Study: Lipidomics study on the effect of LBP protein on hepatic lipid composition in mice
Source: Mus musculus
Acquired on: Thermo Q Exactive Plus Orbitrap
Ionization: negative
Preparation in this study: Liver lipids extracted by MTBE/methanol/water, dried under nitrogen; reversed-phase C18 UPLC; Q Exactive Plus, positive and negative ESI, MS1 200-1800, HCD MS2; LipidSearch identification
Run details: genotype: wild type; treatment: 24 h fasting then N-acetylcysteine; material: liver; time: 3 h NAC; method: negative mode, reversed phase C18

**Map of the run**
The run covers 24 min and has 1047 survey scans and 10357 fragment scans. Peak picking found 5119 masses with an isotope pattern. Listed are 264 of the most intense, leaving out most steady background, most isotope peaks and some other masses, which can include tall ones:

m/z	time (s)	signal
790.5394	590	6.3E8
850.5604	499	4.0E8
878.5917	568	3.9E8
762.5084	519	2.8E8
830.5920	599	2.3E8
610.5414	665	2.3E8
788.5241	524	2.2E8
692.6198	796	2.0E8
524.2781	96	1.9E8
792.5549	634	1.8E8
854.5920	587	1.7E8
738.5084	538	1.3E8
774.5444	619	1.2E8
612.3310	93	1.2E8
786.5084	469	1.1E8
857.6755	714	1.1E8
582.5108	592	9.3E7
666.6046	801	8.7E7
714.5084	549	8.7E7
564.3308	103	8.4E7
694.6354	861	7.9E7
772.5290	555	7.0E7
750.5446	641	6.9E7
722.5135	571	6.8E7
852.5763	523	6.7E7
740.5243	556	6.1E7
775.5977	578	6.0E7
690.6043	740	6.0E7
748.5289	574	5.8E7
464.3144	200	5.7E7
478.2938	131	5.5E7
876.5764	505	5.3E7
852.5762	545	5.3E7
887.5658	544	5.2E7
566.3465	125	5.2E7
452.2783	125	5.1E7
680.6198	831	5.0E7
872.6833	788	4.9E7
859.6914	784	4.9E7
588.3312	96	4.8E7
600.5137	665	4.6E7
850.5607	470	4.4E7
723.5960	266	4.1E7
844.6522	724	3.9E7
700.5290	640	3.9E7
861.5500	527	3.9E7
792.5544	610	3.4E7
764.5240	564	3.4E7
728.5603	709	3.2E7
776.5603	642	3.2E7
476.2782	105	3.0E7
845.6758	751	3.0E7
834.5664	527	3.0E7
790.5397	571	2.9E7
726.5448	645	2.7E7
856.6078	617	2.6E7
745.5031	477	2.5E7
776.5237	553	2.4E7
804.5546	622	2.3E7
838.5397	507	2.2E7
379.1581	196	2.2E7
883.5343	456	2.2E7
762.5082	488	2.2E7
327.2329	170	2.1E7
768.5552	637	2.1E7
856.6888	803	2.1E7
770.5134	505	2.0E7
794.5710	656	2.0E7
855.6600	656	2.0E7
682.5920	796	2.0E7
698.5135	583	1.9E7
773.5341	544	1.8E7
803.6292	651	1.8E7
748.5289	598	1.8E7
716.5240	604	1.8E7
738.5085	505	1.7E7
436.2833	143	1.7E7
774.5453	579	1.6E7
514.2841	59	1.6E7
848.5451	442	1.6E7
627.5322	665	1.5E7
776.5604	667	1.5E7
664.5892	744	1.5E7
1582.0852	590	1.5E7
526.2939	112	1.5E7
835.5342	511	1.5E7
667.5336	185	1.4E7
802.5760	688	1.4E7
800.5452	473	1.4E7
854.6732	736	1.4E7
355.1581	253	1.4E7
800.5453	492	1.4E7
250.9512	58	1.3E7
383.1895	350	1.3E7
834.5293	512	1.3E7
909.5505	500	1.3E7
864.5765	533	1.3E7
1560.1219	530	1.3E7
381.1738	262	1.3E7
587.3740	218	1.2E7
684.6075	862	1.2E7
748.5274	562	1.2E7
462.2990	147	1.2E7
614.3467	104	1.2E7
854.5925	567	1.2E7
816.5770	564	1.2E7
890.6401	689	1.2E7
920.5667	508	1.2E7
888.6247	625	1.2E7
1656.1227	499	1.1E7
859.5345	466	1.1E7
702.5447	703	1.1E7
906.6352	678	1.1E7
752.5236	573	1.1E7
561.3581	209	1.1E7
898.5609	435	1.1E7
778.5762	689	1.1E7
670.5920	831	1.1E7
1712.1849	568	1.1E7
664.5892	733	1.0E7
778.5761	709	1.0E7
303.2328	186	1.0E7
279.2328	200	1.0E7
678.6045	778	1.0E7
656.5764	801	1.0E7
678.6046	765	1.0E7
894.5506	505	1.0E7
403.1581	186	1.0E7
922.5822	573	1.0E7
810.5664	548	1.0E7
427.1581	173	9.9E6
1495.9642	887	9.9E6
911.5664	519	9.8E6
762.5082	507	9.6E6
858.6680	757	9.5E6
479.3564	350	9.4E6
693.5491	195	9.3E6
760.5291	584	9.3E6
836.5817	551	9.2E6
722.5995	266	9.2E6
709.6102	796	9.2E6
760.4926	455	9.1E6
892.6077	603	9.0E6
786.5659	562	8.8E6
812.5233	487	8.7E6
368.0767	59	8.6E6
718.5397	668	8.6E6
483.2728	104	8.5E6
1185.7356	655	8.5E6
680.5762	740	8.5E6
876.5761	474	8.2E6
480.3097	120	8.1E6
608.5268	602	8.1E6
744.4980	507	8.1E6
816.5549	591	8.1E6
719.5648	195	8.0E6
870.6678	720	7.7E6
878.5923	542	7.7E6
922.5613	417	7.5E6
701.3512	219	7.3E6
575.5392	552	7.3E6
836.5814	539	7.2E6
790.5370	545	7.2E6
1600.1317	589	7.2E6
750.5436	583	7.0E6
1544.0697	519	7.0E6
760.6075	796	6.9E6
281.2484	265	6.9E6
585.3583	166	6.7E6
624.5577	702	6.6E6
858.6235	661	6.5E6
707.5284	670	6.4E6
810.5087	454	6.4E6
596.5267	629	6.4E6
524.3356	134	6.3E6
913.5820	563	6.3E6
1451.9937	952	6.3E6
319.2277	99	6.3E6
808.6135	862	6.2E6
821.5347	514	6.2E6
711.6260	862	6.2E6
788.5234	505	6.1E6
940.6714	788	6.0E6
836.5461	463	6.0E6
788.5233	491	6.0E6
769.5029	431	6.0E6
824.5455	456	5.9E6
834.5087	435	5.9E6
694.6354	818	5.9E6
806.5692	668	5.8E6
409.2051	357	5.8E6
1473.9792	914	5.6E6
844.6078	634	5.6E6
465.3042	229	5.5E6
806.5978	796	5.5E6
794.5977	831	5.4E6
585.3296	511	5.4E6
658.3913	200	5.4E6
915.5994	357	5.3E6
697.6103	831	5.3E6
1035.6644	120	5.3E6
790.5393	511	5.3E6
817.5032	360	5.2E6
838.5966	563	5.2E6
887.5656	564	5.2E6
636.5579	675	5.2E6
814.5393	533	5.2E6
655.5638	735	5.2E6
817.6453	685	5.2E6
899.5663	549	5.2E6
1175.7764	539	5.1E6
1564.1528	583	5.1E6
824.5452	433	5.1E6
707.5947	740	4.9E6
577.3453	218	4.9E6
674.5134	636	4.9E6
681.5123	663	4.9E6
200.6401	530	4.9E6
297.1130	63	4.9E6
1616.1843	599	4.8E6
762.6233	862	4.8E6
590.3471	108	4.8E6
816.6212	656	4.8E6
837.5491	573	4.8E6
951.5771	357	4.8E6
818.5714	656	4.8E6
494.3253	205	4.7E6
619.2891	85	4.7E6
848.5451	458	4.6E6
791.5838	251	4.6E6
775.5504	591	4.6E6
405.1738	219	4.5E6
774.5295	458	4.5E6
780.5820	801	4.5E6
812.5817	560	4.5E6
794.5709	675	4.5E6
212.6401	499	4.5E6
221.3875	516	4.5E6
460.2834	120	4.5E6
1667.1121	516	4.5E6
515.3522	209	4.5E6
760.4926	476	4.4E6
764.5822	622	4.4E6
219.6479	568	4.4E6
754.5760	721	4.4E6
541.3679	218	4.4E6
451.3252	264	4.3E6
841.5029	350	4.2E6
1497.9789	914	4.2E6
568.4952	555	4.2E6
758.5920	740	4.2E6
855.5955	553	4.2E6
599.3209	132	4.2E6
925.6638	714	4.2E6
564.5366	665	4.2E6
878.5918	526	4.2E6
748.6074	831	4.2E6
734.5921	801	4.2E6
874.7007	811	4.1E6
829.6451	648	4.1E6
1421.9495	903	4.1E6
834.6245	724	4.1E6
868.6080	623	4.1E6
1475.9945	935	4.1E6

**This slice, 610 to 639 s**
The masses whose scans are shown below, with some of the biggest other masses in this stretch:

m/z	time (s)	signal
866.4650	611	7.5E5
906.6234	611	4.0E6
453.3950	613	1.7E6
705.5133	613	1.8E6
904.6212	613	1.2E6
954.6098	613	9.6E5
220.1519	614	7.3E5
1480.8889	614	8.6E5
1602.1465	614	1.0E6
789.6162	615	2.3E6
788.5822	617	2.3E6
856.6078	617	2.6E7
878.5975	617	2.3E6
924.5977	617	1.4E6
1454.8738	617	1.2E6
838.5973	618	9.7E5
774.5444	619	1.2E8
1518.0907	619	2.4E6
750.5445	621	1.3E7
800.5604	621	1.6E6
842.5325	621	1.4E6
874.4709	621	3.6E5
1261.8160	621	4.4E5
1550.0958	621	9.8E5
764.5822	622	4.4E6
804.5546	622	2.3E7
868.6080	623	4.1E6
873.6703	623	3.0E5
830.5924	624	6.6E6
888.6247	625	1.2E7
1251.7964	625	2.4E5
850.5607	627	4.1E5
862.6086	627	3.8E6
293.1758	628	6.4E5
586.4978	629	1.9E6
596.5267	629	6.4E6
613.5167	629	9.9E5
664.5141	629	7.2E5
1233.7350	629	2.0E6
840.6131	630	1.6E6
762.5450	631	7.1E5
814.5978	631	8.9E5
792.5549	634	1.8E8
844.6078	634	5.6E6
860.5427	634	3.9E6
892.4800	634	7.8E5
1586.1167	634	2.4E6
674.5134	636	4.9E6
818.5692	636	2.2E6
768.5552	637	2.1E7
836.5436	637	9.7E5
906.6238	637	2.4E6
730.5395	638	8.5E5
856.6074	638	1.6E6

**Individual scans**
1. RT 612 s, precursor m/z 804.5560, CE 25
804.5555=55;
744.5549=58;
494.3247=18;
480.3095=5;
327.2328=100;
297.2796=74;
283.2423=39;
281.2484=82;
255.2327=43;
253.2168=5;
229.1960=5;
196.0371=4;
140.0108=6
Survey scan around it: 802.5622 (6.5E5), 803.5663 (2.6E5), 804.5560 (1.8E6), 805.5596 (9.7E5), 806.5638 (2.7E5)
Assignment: Fragments are those of a phosphatidylethanolamine. Mass fits PE 19:0_22:6, C46H80NO8P, as [M-H]-. Double-bond positions are not determined.
Assigned peaks: 804.5555 C46H79NO8P- precursor; 494.3247 C24H49NO7P-; 480.3095 C23H47NO7P-; 327.2328 C22H31O2-; 297.2796 C19H37O2-; 283.2423 C21H31-; 281.2484 C18H33O2-; 255.2327 C16H31O2-; 253.2168 C16H29O2-; 229.1960 C17H25-; 196.0371 C5H11NO5P-; 140.0108 C2H7NO4P-

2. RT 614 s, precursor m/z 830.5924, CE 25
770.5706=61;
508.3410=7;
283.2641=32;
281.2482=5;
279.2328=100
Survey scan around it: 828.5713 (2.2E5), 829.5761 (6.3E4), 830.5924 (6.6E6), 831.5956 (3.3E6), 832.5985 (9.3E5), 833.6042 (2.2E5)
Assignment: The fragments point to phosphatidylcholine: PC 18:0_18:2, C44H84NO8P, [M+HCOO]-.
Assigned peaks: 770.5706 C43H81NO8P- (C2H4O2 lost); 508.3410 C25H51NO7P-; 283.2641 C18H35O2-; 281.2482 C18H33O2-; 279.2328 C18H31O2-

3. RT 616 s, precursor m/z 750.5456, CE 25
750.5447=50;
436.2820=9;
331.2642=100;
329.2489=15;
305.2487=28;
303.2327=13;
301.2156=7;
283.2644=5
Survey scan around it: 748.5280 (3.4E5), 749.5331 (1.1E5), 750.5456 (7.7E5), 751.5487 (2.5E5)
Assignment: Ion C43H77NO7P-, likely [M-H]- of C43H78NO7P; structure open. Estimated probability 0.94. Likely class: Glycerophospholipids.
Assigned peaks: 750.5447 C43H77NO7P- precursor; 436.2820 C21H43NO6P-; 331.2642 C22H35O2-; 329.2489 C22H33O2-; 305.2487 C20H33O2-; 303.2327 C20H31O2-; 283.2644 C18H35O2-

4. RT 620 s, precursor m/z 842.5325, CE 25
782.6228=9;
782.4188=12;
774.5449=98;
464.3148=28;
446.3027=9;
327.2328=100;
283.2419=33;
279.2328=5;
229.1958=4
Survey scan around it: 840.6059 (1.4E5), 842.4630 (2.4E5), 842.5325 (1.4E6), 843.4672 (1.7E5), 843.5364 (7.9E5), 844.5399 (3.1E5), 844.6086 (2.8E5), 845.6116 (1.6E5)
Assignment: A weak lead: PE O-40:7, C45H78NO7P, [M-H+HCOONa]-. This ion alone may not settle the call. Estimated probability 0.53.
Assigned peaks: 774.5449 C45H77NO7P- (CHNaO2 lost); 327.2328 C22H31O2-; 283.2419 C21H31-; 279.2328 C18H31O2-; 229.1958 C17H25-

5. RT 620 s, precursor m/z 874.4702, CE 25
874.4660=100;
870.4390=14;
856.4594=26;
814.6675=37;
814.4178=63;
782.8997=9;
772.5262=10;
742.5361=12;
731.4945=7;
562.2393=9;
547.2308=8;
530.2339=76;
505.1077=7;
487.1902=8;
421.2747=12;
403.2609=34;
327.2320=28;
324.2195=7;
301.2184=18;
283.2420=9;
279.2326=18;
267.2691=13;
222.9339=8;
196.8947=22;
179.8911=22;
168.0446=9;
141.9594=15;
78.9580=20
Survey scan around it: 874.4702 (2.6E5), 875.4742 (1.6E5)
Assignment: Mass differences fit H2O to 856.4594.

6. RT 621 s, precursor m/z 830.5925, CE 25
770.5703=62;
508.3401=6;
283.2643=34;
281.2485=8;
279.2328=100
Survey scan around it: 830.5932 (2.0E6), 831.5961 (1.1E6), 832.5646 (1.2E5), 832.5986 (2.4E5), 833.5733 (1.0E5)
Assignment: Fragments are those of a phosphatidylcholine. Mass fits PC 18:0_18:2, C44H84NO8P, as [M+HCOO]-.
Assigned peaks: 770.5703 C43H81NO8P- (C2H4O2 lost); 508.3401 C25H51NO7P-; 283.2643 C18H35O2-; 281.2485 C18H33O2-; 279.2328 C18H31O2-

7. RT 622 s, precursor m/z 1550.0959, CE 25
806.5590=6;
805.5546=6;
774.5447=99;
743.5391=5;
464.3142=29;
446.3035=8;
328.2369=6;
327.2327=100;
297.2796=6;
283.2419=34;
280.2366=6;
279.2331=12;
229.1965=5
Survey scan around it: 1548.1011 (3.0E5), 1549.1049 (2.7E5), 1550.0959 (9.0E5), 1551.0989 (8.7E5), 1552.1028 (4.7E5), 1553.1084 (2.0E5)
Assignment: Appears at about the same time as scan 4, and the two masses fit one molecule, C45H78NO7P, as [M-H+HCOONa]- there and [2M-H]- here. So this ion is probably C90H155N2O14P2-.
Assigned peaks: 464.3142 C23H47NO6P-; 446.3035 C23H45NO5P-; 297.2796 C19H37O2-; 283.2419 C21H31-; 279.2331 C18H31O2-; 229.1965 C17H25-

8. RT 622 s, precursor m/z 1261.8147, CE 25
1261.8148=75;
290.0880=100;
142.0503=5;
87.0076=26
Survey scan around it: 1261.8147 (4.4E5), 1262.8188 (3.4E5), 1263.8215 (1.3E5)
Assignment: Ion C65H117N2O21-, likely [M-H]- of C65H118N2O21; structure open. Estimated probability 0.88. Likely class: Sphingolipids.
Candidates for C65H118N2O21 [M-H]-, with the chance of each: GM3 d18:1/24:1, CCCCCCCCC=CCCCCCCCCCCCCCC(=O)NC(COC1OC(CO)C(OC2OC(CO)C(O)C(OC3(C(=O)O)CC(O)C(NC(C)=O)C(C(O)C(O)CO)O3)C2O)C(O)C1O)C(O)C=CCCCCCCCCCCCCC 0.18; GM3 d20:1/22:1, CCCCCCCCC=CCCCCCCCCCCCC(=O)NC(COC1OC(CO)C(OC2OC(CO)C(O)C(OC3(C(=O)O)CC(O)C(NC(C)=O)C(C(O)C(O)CO)O3)C2O)C(O)C1O)C(O)C=CCCCCCCCCCCCCCCC 0.12; CCCCCCC=CCCCCCCCCCC(=O)NC(COC1OC(CO)C(OC2OC(CO)C(O)C(OC3(C(=O)O)CC(O)C(NC(C)=O)C(C(O)C(O)CO)O3)C2O)C(O)C1O)C(O)C=CCCCCCCCCCCCCCCCCCCC 0.04; none of these 0.66
Assigned peaks: 1261.8148 C65H117N2O21- precursor; 290.0880 C11H16NO8-; 142.0503 C6H8NO3-

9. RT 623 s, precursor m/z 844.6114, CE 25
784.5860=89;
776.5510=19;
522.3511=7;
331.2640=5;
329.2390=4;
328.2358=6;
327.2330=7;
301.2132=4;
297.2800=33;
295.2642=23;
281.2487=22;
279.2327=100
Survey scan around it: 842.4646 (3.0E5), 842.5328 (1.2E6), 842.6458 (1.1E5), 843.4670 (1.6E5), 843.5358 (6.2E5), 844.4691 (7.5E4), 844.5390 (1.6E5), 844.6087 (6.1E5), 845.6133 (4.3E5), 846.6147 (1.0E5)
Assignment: Ion C46H87NO10P-, likely [M+HCOO]- of C45H86NO8P; structure open. Estimated probability 0.95.
Assigned peaks: 784.5860 C44H83NO8P- (C2H4O2 lost); 331.2640 C22H35O2-; 327.2330 C22H31O2-; 297.2800 C19H37O2-; 295.2642 C19H35O2-; 281.2487 C18H33O2-; 279.2327 C18H31O2-

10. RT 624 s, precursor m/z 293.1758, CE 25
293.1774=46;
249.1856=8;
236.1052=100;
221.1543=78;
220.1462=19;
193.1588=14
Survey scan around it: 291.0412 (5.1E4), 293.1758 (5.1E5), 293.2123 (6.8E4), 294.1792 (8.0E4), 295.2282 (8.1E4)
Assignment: Composition C17H25O4-; not identified further. Estimated probability 1.00.
Assigned peaks: 293.1774 C17H25O4- precursor; 249.1856 C16H25O2- (CO2 lost); 236.1052 C13H16O4-•; 221.1543 C14H21O2- (C3H4O2 lost); 220.1462 C14H20O2-•; 193.1588 C13H21O-

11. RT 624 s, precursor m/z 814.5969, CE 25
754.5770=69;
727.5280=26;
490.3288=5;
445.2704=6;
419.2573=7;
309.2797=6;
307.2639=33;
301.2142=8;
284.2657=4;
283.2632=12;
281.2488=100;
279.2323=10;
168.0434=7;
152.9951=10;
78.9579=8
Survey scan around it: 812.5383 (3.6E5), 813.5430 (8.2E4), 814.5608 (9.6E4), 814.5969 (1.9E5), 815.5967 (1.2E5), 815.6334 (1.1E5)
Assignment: Ion C45H85NO9P-, likely [M+HCOO]- of C44H84NO7P; structure open. Estimated probability 0.94. Likely class: Glycerophospholipids.
Assigned peaks: 754.5770 C43H81NO7P- (C2H4O2 lost); 727.5280 C41H76O8P- (C4H9NO lost); 490.3288 C25H49NO6P-; 419.2573 C21H40O6P-; 309.2797 C20H37O2-; 307.2639 C20H35O2-; 283.2632 C18H35O2-; 281.2488 C18H33O2-; 279.2323 C18H31O2-; 168.0434 C4H11NO4P-; 152.9951 C3H6O5P-

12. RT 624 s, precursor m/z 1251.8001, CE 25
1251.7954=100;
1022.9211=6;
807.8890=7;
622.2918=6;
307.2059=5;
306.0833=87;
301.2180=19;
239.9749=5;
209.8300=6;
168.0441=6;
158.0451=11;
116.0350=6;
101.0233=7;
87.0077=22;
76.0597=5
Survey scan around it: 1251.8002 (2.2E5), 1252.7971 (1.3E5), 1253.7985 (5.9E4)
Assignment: Ion C63H115N2O22-, likely [M-H]- of C63H116N2O22; structure open. Estimated probability 0.74.
Assigned peaks: 1251.7954 C63H115N2O22- precursor; 307.2059 C22H27O-; 306.0833 C11H16NO9-; 158.0451 C6H8NO4-; 116.0350 C4H6NO3-; 87.0077 C3H3O3-

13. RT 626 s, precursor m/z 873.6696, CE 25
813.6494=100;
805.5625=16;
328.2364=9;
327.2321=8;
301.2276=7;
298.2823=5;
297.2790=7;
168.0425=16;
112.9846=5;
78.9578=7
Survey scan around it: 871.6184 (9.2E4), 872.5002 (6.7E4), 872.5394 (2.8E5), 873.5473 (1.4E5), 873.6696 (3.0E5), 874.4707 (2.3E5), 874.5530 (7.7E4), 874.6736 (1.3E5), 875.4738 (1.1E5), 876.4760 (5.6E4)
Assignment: Probably SM 42:2;O3, C47H93N2O7P, as [M+HCOO]-. Estimated probability 0.78.
Assigned peaks: 813.6494 C46H90N2O7P- (C2H4O2 lost); 327.2321 C22H31O2-; 301.2276 C19H29N2O-; 297.2790 C19H37O2-; 168.0425 C4H11NO4P-

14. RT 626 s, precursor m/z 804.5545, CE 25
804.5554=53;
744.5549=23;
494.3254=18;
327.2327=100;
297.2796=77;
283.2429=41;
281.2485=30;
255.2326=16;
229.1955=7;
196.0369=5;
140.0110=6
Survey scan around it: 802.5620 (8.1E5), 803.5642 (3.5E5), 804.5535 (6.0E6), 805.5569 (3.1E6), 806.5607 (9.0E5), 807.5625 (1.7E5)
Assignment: PE 19:0_22:6, C46H80NO8P, [M-H]-; phosphatidylethanolamine by its class-specific fragments.
Assigned peaks: 804.5554 C46H79NO8P- precursor; 494.3254 C24H49NO7P-; 327.2327 C22H31O2-; 297.2796 C19H37O2-; 283.2429 C21H31-; 281.2485 C18H33O2-; 255.2326 C16H31O2-; 229.1955 C17H25-; 196.0369 C5H11NO5P-; 140.0110 C2H7NO4P-

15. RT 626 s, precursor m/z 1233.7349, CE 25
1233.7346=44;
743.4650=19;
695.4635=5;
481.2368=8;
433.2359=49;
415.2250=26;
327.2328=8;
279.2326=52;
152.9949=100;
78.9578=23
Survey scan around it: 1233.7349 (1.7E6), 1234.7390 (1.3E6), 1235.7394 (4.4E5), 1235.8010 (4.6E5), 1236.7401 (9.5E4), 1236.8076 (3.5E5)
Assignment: Ion C67H111O16P2-, likely [M-H]- of C67H112O16P2; structure open. Estimated probability 0.82. Likely class: Glycerophospholipids.
Candidates for C67H112O16P2 [M-H]-, with the chance of each: CCC=CCC=CCC=CCC=CCC=CCC=CCCC(=O)OCC(O)COP(=O)(O)OCC(O)COP(=O)(O)OCC(COC(=O)CCCCCCCC=CCC=CCCCCC)OC(=O)CCCCCCCC=CCC=CCCCCC 0.18; none of these 0.82
Assigned peaks: 1233.7346 C67H111O16P2- precursor; 743.4650 C43H68O8P-; 433.2359 C21H38O7P-; 415.2250 C21H36O6P-; 327.2328 C22H31O2-; 279.2326 C18H31O2-; 152.9949 C3H6O5P-

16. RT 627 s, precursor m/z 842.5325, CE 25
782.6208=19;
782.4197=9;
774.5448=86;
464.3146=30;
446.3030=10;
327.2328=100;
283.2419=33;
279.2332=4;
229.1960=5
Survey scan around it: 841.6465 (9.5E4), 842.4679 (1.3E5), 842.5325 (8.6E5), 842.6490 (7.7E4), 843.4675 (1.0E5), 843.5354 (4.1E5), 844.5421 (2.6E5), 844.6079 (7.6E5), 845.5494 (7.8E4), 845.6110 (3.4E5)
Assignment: [M-H+HCOONa]- of PE O-40:7, C45H78NO7P. This ion alone may not settle the call. Estimated probability 0.91.
Assigned peaks: 774.5448 C45H77NO7P- (CHNaO2 lost); 327.2328 C22H31O2-; 283.2419 C21H31-; 279.2332 C18H31O2-; 229.1960 C17H25-

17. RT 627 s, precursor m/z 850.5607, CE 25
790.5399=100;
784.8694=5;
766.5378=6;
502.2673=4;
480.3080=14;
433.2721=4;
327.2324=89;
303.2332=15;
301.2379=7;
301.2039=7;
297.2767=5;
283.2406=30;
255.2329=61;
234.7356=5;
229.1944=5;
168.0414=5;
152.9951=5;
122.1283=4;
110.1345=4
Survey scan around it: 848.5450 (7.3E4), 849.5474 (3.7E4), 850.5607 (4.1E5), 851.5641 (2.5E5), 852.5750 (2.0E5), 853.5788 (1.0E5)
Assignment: Level 3: PC 16:0_22:6 | C46H80NO8P | [M+HCOO]-.
Assigned peaks: 790.5399 C45H77NO8P- (C2H4O2 lost); 766.5378 C43H77NO8P- (C4H4O2 lost); 480.3080 C23H47NO7P-; 433.2721 C22H42O6P-; 327.2324 C22H31O2-; 303.2332 C20H31O2-; 301.2379 C17H33O4-; 255.2329 C16H31O2-; 152.9951 C3H6O5P-

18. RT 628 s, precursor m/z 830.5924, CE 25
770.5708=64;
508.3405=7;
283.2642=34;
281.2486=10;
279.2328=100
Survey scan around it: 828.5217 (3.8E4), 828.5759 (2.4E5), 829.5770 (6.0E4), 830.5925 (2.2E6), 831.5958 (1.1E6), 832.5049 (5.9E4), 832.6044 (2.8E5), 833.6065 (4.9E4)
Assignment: Fragments are those of a phosphatidylcholine. Mass fits PC 18:0_18:2, C44H84NO8P, as [M+HCOO]-.
Assigned peaks: 770.5708 C43H81NO8P- (C2H4O2 lost); 508.3405 C25H51NO7P-; 283.2642 C18H35O2-; 281.2486 C18H33O2-; 279.2328 C18H31O2-

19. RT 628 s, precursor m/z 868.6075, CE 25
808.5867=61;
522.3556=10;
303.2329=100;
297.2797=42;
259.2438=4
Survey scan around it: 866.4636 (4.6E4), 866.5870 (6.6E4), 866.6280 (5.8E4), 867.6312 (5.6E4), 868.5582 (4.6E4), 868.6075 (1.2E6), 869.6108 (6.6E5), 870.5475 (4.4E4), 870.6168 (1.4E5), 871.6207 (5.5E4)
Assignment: phosphatidylcholine; PC 19:0_20:4; C47H86NO8P; [M+HCOO]-. Chain lengths come from the fragments; sn-positions and double-bond positions are open.
Assigned peaks: 808.5867 C46H83NO8P- (C2H4O2 lost); 522.3556 C26H53NO7P-; 303.2329 C20H31O2-; 297.2797 C19H37O2-; 259.2438 C19H31-

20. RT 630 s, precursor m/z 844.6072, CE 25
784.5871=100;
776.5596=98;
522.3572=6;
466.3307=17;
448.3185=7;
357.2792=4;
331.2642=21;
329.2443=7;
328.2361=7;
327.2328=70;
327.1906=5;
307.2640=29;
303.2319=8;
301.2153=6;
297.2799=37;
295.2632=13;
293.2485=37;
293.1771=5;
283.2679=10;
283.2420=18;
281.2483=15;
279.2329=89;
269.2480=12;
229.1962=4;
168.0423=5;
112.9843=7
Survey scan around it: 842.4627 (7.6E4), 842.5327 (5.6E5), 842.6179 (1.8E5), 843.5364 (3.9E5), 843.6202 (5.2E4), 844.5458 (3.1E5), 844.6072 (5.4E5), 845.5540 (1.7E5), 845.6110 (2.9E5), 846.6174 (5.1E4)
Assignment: [M+HCOO]- of PC 37:2, C45H86NO8P (rule-based lipid annotation).
Assigned peaks: 784.5871 C44H83NO8P- (C2H4O2 lost); 776.5596 C45H79NO7P-; 522.3572 C26H53NO7P-; 466.3307 C23H49NO6P-; 448.3185 C23H47NO5P-; 357.2792 C24H37O2-; 331.2642 C22H35O2-; 327.2328 C22H31O2-; 307.2640 C20H35O2-; 303.2319 C20H31O2-; 297.2799 C19H37O2-; 295.2632 C19H35O2-; 293.2485 C19H33O2-; 283.2420 C21H31-; 281.2483 C18H33O2-; 279.2329 C18H31O2-; 269.2480 C17H33O2-; 229.1962 C17H25-; 168.0423 C4H11NO4P-

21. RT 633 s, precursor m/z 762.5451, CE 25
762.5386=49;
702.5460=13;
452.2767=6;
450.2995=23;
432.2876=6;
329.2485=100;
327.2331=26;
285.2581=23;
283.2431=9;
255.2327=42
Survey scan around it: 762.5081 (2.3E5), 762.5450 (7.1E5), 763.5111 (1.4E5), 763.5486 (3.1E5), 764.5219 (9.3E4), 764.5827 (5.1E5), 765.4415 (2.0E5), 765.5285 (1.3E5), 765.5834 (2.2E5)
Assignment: Best ion formula, uncertain: C44H77NO7P-. Estimated probability 0.66.
Assigned peaks: 762.5386 C44H77NO7P- precursor; 452.2767 C21H43NO7P-; 450.2995 C22H45NO6P-; 432.2876 C22H43NO5P-; 329.2485 C22H33O2-; 327.2331 C22H31O2-; 285.2581 C21H33-; 283.2431 C21H31-; 255.2327 C16H31O2-

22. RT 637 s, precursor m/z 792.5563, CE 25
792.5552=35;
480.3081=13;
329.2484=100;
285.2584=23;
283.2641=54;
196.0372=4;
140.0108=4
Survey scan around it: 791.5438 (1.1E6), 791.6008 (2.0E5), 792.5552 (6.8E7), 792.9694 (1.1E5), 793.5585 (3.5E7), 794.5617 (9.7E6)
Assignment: Fragments are those of a phosphatidylethanolamine. Mass fits PE 18:0_22:5, C45H80NO8P, as [M-H]-.
Assigned peaks: 792.5552 C45H79NO8P- precursor; 480.3081 C23H47NO7P-; 329.2484 C22H33O2-; 285.2584 C21H33-; 283.2641 C18H35O2-; 196.0372 C5H11NO5P-; 140.0108 C2H7NO4P-

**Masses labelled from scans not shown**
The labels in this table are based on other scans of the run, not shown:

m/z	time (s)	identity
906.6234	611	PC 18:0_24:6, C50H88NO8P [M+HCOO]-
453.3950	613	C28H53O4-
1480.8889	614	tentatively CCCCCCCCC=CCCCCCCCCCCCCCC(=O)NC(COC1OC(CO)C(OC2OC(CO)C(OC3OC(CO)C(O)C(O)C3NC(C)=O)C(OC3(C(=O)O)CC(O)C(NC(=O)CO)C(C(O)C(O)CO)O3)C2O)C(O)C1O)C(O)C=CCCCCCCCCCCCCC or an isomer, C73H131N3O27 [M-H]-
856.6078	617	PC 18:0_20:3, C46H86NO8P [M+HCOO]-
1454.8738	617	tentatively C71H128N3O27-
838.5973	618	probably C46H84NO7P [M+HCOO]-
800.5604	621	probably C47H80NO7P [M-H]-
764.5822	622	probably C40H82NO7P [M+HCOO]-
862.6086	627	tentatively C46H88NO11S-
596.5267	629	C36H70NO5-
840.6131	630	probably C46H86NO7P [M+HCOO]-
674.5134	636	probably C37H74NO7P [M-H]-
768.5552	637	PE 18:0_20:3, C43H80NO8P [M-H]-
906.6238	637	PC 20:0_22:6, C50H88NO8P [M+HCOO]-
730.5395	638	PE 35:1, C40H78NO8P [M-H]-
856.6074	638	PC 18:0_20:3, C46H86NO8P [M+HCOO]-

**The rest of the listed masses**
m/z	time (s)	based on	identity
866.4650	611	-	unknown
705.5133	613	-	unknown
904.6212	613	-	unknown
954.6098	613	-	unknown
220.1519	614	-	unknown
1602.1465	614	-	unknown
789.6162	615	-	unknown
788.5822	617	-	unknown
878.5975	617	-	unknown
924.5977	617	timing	probably [M+HCOO+HCOONa]- of the molecule that gives 856.6078 (PC 18:0_20:3)
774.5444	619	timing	probably [M-H]- of the molecule that gives 842.5325 (likely PE O-40:7)
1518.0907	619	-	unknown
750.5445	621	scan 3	probably C43H78NO7P [M-H]-
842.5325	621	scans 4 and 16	likely PE O-40:7, C45H78NO7P [M-H+HCOONa]-
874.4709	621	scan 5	unknown
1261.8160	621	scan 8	probably C65H118N2O21 [M-H]-
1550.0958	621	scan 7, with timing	probably [2M-H]- of the molecule that gives 842.5325 (likely PE O-40:7)
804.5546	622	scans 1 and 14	PE 19:0_22:6, C46H80NO8P [M-H]-
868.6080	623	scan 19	PC 19:0_20:4, C47H86NO8P [M+HCOO]-
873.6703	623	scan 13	likely SM 42:2;O3, C47H93N2O7P [M+HCOO]-
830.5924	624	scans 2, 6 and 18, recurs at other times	PC 18:0_18:2, C44H84NO8P [M+HCOO]- (perhaps background, or a peak's tail)
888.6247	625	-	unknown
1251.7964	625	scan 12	probably C63H116N2O22 [M-H]-
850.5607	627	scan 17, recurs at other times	PC 16:0_22:6, C46H80NO8P [M+HCOO]- (perhaps background, or a peak's tail)
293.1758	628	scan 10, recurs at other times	C17H25O4- (perhaps background, or a peak's tail)
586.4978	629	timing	probably [M+Cl]- of the molecule that gives 596.5267 (C35H69NO3)
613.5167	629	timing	probably [M+NO3]- of the molecule that gives 596.5267 (C35H69NO3)
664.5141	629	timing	probably [M+HCOO+HCOONa]- of the molecule that gives 596.5267 (C35H69NO3)
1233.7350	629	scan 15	probably C67H112O16P2 [M-H]-
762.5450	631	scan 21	tentatively C44H77NO7P-
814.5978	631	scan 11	probably C44H84NO7P [M+HCOO]-
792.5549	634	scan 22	PE 18:0_22:5, C45H80NO8P [M-H]-
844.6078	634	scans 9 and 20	PC 37:2, C45H86NO8P [M+HCOO]-
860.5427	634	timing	probably [M-H+HCOONa]- of the molecule that gives 792.5549 (PE 18:0_22:5)
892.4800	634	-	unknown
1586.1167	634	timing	probably [2M-H]- of the molecule that gives 792.5549 (PE 18:0_22:5)
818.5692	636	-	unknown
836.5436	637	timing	probably [M-H+HCOONa]- of the molecule that gives 768.5552 (PE 18:0_20:3)

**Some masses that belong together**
- At 617 s, 2 masses probably come from one molecule, PC 18:0_20:3 (C46H86NO8P): 856.6078 [M+HCOO]- and 924.5977 [M+HCOO+HCOONa]-.
- At 621 s, 3 masses probably come from one molecule, likely PE O-40:7 (C45H78NO7P): 842.5325 [M-H+HCOONa]-, 774.5444 [M-H]- and 1550.0958 [2M-H]-.
- At 629 s, 4 masses probably come from one molecule, C35H69NO3: 596.5267 [M+HCOO]-, 586.4978 [M+Cl]-, 613.5167 [M+NO3]- and 664.5141 [M+HCOO+HCOONa]-.
- At 634 s, 3 masses probably come from one molecule, PE 18:0_22:5 (C45H80NO8P): 792.5549 [M-H]-, 860.5427 [M-H+HCOONa]- and 1586.1167 [2M-H]-.
- At 637 s, 2 masses probably come from one molecule, PE 18:0_20:3 (C43H80NO8P): 768.5552 [M-H]- and 836.5436 [M-H+HCOONa]-.